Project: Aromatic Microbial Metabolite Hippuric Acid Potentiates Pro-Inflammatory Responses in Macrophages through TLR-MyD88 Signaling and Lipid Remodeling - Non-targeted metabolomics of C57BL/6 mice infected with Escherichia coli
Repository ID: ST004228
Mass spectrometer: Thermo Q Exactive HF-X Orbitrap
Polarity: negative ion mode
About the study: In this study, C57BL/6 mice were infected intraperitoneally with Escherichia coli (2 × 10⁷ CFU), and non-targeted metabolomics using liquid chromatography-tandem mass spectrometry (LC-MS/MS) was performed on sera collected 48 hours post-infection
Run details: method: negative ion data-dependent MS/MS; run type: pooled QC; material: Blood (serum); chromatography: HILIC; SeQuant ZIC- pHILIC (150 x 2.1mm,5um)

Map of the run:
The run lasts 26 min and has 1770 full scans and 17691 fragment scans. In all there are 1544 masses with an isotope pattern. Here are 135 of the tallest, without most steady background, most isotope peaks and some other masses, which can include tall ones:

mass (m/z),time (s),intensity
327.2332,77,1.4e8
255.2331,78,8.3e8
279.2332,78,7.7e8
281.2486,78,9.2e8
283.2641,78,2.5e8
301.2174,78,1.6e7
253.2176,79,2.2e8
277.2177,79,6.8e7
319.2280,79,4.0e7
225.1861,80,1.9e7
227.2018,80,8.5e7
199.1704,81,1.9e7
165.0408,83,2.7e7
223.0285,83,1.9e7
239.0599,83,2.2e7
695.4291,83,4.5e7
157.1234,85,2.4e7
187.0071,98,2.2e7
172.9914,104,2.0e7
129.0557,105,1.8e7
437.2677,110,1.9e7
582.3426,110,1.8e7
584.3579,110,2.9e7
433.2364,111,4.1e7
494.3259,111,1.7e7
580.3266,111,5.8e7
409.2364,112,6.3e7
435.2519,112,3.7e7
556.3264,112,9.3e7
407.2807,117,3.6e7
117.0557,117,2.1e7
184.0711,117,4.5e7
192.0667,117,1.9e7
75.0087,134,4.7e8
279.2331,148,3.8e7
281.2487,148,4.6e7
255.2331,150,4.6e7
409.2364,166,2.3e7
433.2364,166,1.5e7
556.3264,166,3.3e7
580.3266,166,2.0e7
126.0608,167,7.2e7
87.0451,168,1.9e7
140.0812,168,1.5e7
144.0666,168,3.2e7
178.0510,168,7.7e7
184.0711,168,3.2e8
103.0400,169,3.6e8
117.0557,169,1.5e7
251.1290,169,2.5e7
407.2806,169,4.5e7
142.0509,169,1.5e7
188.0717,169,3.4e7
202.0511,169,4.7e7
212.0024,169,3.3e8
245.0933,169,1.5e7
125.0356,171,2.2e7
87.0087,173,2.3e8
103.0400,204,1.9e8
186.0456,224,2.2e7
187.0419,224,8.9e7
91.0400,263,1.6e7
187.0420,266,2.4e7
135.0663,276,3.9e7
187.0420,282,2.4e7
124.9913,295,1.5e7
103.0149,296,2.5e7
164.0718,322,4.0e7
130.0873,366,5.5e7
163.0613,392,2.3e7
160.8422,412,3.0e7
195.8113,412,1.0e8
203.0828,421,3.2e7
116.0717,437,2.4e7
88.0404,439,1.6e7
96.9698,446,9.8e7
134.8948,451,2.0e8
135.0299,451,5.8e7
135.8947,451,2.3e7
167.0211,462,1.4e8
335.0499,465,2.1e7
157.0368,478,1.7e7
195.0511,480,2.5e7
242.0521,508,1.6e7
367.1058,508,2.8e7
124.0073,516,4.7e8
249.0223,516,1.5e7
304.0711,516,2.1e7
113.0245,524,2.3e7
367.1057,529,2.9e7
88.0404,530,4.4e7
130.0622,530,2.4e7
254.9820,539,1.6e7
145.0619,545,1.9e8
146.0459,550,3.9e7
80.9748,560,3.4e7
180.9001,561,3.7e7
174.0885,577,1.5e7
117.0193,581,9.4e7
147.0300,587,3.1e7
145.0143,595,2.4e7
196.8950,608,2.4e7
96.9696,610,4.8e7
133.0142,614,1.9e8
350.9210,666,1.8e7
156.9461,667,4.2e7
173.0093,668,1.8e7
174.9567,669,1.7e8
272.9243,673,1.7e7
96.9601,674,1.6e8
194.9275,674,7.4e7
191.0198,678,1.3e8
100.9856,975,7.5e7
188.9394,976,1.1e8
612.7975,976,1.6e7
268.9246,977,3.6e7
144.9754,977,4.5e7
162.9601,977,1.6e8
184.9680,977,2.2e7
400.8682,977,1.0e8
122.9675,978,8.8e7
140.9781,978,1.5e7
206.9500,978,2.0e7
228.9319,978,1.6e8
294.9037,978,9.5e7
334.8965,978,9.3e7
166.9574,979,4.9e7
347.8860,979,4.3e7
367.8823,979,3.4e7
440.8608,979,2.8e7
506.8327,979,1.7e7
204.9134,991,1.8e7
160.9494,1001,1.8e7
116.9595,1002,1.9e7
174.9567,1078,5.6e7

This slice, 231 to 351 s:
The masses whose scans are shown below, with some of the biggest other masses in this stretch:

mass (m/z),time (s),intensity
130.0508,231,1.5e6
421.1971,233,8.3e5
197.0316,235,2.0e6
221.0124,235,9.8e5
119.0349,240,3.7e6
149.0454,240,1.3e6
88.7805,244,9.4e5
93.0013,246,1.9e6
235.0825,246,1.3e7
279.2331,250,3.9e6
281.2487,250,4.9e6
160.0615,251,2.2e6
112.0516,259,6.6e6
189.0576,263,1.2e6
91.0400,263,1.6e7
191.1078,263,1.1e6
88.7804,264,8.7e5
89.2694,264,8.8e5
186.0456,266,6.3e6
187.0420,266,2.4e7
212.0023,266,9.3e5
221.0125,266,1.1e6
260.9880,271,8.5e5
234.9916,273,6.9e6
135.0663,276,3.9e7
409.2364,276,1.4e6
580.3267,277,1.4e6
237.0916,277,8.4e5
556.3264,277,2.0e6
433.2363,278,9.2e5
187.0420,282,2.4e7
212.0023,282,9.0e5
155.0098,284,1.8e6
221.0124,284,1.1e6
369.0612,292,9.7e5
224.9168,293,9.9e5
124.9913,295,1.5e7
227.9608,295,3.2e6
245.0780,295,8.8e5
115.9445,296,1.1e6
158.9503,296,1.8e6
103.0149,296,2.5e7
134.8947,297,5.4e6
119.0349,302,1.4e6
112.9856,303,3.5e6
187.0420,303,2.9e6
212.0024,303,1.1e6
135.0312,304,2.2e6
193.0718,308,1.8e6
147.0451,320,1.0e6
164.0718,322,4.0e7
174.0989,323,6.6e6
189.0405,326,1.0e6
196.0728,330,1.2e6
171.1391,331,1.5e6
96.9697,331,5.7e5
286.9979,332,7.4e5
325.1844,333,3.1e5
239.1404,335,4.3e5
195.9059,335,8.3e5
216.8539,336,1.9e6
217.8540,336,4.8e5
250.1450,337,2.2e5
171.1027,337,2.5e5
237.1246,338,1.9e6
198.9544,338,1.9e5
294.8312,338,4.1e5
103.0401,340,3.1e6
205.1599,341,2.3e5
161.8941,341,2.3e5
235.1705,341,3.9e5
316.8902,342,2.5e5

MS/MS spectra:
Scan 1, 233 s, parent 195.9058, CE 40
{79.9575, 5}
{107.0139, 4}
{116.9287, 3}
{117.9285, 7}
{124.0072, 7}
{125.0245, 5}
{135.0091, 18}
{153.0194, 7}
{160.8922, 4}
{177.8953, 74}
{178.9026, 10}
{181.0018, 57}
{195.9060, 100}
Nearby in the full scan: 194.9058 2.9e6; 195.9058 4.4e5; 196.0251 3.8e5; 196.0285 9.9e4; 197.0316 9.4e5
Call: Mass differences fit H2O to 177.8953. No formula scored well. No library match. The spectrum may be mixed.

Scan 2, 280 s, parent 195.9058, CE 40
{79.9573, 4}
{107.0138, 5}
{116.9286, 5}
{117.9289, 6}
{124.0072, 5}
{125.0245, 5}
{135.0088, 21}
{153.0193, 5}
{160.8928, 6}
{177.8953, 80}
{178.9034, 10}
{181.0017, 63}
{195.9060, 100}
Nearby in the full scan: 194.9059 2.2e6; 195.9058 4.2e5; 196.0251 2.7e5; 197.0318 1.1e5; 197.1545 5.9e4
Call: Mass differences fit H2O to 177.8953. No formula scored well. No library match.

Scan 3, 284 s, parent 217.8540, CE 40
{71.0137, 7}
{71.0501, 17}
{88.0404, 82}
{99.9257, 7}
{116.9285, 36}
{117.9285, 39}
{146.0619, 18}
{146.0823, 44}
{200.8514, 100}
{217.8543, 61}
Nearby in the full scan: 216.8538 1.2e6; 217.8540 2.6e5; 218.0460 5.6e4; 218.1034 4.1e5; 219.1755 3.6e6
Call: No formula scored well. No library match. The spectrum may be mixed.

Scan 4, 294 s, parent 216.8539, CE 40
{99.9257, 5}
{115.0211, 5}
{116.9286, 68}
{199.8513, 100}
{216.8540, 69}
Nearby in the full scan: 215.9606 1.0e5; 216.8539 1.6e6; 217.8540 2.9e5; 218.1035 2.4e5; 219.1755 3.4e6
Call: Likely inorganic or metal-containing ion.

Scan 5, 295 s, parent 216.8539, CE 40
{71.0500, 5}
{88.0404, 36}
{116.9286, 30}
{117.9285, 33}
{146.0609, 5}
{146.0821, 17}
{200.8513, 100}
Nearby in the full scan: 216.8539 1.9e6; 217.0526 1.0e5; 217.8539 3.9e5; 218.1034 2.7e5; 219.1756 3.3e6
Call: Likely inorganic or metal-containing ion.

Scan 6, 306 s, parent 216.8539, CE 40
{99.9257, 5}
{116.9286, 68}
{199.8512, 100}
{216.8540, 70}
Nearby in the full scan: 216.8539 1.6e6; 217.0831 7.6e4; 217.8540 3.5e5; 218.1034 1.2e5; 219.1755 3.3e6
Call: Likely inorganic or metal-containing ion.

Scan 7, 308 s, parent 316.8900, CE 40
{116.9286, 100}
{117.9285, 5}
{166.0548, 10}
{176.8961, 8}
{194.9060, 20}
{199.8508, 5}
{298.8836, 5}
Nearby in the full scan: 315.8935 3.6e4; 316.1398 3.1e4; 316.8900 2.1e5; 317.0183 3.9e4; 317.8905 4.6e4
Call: Likely inorganic or metal-containing ion.

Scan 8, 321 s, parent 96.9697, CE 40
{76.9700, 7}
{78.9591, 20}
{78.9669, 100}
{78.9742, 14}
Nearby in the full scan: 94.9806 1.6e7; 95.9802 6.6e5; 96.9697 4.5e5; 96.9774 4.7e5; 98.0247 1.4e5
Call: Likely inorganic or metal-containing ion. The spectrum may be mixed.

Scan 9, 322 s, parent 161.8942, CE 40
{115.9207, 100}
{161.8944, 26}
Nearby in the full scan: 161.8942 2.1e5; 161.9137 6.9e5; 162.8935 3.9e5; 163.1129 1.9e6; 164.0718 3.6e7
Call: Likely inorganic or metal-containing ion. The spectrum may be mixed.

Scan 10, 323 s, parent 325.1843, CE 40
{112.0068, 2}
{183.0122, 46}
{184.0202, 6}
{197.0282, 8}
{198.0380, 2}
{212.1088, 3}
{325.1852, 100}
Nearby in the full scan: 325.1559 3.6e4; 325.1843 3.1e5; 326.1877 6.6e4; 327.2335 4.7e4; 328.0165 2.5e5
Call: Tentatively 4-dodecan-6-ylbenzenesulfonic acid, CCCCCCC(CCCCC)c1ccc(S(=O)(=O)O)cc1 or a related isomer (C18H30O3S, [M-H]-). Likely class: Benzene and substituted derivatives.
Peak assignments:
  m/z 325.1852 precursor
  m/z 197.0282 C9H9O3S- (loss of C9H20)
  m/z 184.0202 C8H8O3S-•
  m/z 183.0122 C8H7O3S- (loss of C10H22)

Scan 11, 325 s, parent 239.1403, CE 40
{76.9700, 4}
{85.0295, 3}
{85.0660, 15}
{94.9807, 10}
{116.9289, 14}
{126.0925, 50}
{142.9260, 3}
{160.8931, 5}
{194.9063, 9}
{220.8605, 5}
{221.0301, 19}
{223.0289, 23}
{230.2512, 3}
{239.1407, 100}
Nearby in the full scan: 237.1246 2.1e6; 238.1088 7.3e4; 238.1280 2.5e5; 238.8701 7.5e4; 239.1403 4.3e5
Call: No formula scored well. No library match.

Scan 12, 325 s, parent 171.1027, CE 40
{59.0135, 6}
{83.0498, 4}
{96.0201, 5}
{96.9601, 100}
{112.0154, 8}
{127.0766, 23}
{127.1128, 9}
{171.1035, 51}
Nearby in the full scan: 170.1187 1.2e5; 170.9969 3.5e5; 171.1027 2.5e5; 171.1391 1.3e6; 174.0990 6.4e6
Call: Tentative composition C9H15O3-. The call may need more than this one scan. The spectrum may be mixed.

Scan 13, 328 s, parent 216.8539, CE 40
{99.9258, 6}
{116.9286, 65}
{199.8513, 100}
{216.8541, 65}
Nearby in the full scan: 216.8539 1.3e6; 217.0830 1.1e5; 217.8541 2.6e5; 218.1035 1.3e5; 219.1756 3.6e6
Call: Likely inorganic or metal-containing ion.

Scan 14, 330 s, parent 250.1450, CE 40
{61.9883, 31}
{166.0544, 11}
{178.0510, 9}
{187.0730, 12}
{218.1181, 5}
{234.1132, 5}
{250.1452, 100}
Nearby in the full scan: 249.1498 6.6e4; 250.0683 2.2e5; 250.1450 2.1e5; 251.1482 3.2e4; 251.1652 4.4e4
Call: Tentative composition C14H20NO3-. The spectrum may be mixed.
Peak assignments:
  m/z 250.1452 precursor
  m/z 234.1132 C13H16NO3- (loss of CH4)
  m/z 218.1181 C13H16NO2- (loss of CH4O)
  m/z 178.0510 C9H8NO3- (loss of C5H12)

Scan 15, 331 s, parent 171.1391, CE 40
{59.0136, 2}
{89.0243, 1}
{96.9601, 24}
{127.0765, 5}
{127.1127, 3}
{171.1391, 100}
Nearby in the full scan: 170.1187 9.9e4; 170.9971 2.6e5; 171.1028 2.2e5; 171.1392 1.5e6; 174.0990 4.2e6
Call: Likely formula C10H20O2 ([M-H]-, ion C10H19O2-).

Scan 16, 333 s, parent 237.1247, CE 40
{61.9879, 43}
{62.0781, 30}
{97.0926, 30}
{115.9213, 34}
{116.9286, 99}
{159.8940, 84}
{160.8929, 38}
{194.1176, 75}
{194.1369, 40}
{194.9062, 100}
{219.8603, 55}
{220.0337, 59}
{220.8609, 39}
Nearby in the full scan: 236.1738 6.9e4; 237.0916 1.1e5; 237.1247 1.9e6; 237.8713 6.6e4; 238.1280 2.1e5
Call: Ion formula C12H17N2O3-; adduct and structure open. Some main peaks are unassigned, so the spectrum may be mixed.

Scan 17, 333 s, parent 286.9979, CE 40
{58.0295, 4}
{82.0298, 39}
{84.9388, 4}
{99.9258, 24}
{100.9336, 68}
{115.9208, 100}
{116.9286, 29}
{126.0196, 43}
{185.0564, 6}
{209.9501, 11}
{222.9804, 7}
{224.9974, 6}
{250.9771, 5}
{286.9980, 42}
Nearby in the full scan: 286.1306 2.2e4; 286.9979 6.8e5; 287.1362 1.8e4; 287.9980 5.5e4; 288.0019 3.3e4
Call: No formula scored well. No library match.

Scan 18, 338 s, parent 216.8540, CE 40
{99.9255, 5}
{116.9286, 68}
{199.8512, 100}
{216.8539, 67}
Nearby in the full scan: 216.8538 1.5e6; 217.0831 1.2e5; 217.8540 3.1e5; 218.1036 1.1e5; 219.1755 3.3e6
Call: Likely inorganic or metal-containing ion.

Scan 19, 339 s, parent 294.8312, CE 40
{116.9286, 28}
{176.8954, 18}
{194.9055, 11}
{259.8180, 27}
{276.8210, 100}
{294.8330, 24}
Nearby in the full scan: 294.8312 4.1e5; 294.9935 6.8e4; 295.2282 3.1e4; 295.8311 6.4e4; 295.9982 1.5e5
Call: Likely inorganic or metal-containing ion.

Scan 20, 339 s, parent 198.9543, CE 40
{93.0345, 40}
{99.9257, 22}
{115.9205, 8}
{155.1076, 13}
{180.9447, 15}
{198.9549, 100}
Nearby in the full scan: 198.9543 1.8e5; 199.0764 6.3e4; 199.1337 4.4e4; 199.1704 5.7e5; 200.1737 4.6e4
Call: Mass differences fit H2O to 180.9447. No formula scored well. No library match. The spectrum may be mixed.

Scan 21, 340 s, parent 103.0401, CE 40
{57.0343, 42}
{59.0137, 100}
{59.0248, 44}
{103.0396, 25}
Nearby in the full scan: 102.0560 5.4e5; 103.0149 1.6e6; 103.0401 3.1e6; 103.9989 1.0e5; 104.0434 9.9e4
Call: Ion formula C4H7O3-; adduct and structure open.
Peak assignments:
  m/z 103.0396 precursor
  m/z 59.0137 C2H3O2- (loss of C2H4O)
  m/z 57.0343 C3H5O- (loss of CH2O2)

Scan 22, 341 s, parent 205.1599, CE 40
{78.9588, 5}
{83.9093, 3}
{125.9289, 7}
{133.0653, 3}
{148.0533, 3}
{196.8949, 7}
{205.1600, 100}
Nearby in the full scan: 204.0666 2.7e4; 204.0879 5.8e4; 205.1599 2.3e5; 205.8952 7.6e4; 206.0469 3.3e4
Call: Likely formula C14H22O ([M-H]-, ion C14H21O-).

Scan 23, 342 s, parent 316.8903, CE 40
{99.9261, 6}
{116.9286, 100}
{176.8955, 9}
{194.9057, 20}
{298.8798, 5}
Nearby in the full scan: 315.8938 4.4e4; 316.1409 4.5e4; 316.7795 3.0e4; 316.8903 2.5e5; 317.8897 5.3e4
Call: Likely inorganic or metal-containing ion.

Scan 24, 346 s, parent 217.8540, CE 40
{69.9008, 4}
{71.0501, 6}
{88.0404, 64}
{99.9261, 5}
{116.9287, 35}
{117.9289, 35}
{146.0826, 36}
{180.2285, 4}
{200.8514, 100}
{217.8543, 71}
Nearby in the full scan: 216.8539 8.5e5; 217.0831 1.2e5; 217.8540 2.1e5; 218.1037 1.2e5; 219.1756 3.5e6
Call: No formula scored well. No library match.

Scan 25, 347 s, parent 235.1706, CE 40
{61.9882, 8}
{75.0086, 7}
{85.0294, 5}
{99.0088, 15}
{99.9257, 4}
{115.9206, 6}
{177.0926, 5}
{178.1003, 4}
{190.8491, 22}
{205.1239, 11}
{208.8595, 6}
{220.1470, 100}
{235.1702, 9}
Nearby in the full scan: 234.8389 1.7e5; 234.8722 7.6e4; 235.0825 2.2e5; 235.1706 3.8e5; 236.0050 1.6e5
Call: Likely formula C15H24O2 ([M-H]-, ion C15H23O2-).
Peak assignments:
  m/z 235.1702 precursor
  m/z 220.1470 C14H20O2-•
  m/z 205.1239 C13H17O2- (loss of C2H6)
  m/z 177.0926 C11H13O2- (loss of C4H10)
  m/z 85.0294 C4H5O2- (loss of C11H18)
Possible structures for C15H24O2 [M-H]- (probability):
  0.39 2,6-di-tert-butyl-4-methoxyphenol, COc1cc(C(C)(C)C)c(O)c(C(C)(C)C)c1
  0.29 2,5-Di-tert-butyl-4-methoxyphenol, COc1cc(C(C)(C)C)c(O)cc1C(C)(C)C
  0.04 3,5-ditert-butyl-4-methoxyphenol, COc1c(C(C)(C)C)cc(O)cc1C(C)(C)C
  0.04 2,3-ditert-butyl-4-methoxyphenol, COc1ccc(O)c(C(C)(C)C)c1C(C)(C)C
  0.24 none of these

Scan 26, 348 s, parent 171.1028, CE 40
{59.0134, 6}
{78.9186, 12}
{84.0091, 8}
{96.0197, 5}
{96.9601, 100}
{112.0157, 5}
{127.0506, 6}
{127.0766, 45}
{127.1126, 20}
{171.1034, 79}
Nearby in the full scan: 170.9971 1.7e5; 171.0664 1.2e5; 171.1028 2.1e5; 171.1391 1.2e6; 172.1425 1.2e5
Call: Tentative composition C9H15O3-. The call may need more than this one scan. The spectrum may be mixed.

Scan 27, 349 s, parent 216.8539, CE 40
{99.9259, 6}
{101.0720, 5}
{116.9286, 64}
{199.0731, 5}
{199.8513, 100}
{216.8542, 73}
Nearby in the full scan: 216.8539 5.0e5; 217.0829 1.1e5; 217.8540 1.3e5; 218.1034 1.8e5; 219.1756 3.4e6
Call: Likely inorganic or metal-containing ion.

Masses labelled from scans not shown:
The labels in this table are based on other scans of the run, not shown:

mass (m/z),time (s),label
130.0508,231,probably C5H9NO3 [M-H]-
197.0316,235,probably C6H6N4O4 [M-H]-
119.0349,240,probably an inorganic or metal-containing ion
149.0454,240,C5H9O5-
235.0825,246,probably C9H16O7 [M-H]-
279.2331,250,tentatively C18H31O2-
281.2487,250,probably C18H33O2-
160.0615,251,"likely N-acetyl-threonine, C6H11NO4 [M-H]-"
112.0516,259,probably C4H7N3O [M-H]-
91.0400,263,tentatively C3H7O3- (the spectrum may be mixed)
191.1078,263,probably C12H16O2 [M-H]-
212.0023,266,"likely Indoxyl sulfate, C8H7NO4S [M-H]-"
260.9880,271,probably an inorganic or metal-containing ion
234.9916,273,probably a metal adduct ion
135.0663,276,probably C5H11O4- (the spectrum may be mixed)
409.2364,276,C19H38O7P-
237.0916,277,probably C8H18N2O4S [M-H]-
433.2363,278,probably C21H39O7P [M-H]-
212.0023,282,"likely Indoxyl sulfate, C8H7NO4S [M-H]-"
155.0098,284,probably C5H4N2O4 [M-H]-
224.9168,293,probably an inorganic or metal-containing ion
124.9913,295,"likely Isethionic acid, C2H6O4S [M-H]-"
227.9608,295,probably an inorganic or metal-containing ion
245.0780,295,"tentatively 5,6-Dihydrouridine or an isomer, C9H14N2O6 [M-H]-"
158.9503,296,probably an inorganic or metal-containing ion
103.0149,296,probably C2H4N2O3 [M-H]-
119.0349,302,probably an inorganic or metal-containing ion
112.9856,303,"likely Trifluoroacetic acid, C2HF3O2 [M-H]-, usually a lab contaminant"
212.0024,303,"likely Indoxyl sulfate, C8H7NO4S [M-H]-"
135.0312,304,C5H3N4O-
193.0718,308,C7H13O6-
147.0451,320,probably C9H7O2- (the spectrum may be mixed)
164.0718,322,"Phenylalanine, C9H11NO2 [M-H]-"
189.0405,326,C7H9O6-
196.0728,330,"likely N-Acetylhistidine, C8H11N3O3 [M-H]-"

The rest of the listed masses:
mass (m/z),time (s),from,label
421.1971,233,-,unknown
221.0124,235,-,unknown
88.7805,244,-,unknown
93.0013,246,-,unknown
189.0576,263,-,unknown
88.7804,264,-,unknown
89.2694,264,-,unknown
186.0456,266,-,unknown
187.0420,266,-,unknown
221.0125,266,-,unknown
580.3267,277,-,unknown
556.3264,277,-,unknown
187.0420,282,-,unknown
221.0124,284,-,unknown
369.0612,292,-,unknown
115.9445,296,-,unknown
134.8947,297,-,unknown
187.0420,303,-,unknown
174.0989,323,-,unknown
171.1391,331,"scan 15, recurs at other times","probably C10H20O2 [M-H]- (perhaps background, or a peak's tail)"
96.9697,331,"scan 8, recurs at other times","probably an inorganic or metal-containing ion (perhaps background, or a peak's tail)"
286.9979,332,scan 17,unknown
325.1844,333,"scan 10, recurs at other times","tentatively 4-dodecan-6-ylbenzenesulfonic acid or an isomer, C18H30O3S [M-H]-, usually a lab contaminant (perhaps background, or a peak's tail)"
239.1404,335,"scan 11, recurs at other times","unknown (perhaps background, or a peak's tail)"
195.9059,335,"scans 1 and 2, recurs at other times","unknown (perhaps background, or a peak's tail)"
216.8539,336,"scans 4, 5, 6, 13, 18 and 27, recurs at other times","probably an inorganic or metal-containing ion (perhaps background, or a peak's tail)"
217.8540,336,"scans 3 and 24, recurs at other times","unknown (perhaps background, or a peak's tail)"
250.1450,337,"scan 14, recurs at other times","tentatively C14H20NO3- (the spectrum may be mixed) (perhaps background, or a peak's tail)"
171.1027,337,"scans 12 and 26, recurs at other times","tentatively C9H15O3- (the spectrum may be mixed) (perhaps background, or a peak's tail)"
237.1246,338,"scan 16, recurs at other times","probably C12H17N2O3- (the spectrum may be mixed) (perhaps background, or a peak's tail)"
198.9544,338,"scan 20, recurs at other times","unknown (perhaps background, or a peak's tail)"
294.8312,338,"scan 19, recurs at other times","probably an inorganic or metal-containing ion (perhaps background, or a peak's tail)"
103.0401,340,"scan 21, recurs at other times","C4H7O3- (perhaps background, or a peak's tail)"
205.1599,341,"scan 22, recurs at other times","probably C14H22O [M-H]- (perhaps background, or a peak's tail)"
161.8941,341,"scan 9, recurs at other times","probably an inorganic or metal-containing ion (perhaps background, or a peak's tail)"
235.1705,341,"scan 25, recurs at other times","probably C15H24O2 [M-H]- (perhaps background, or a peak's tail)"
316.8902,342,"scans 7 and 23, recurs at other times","probably an inorganic or metal-containing ion (perhaps background, or a peak's tail)"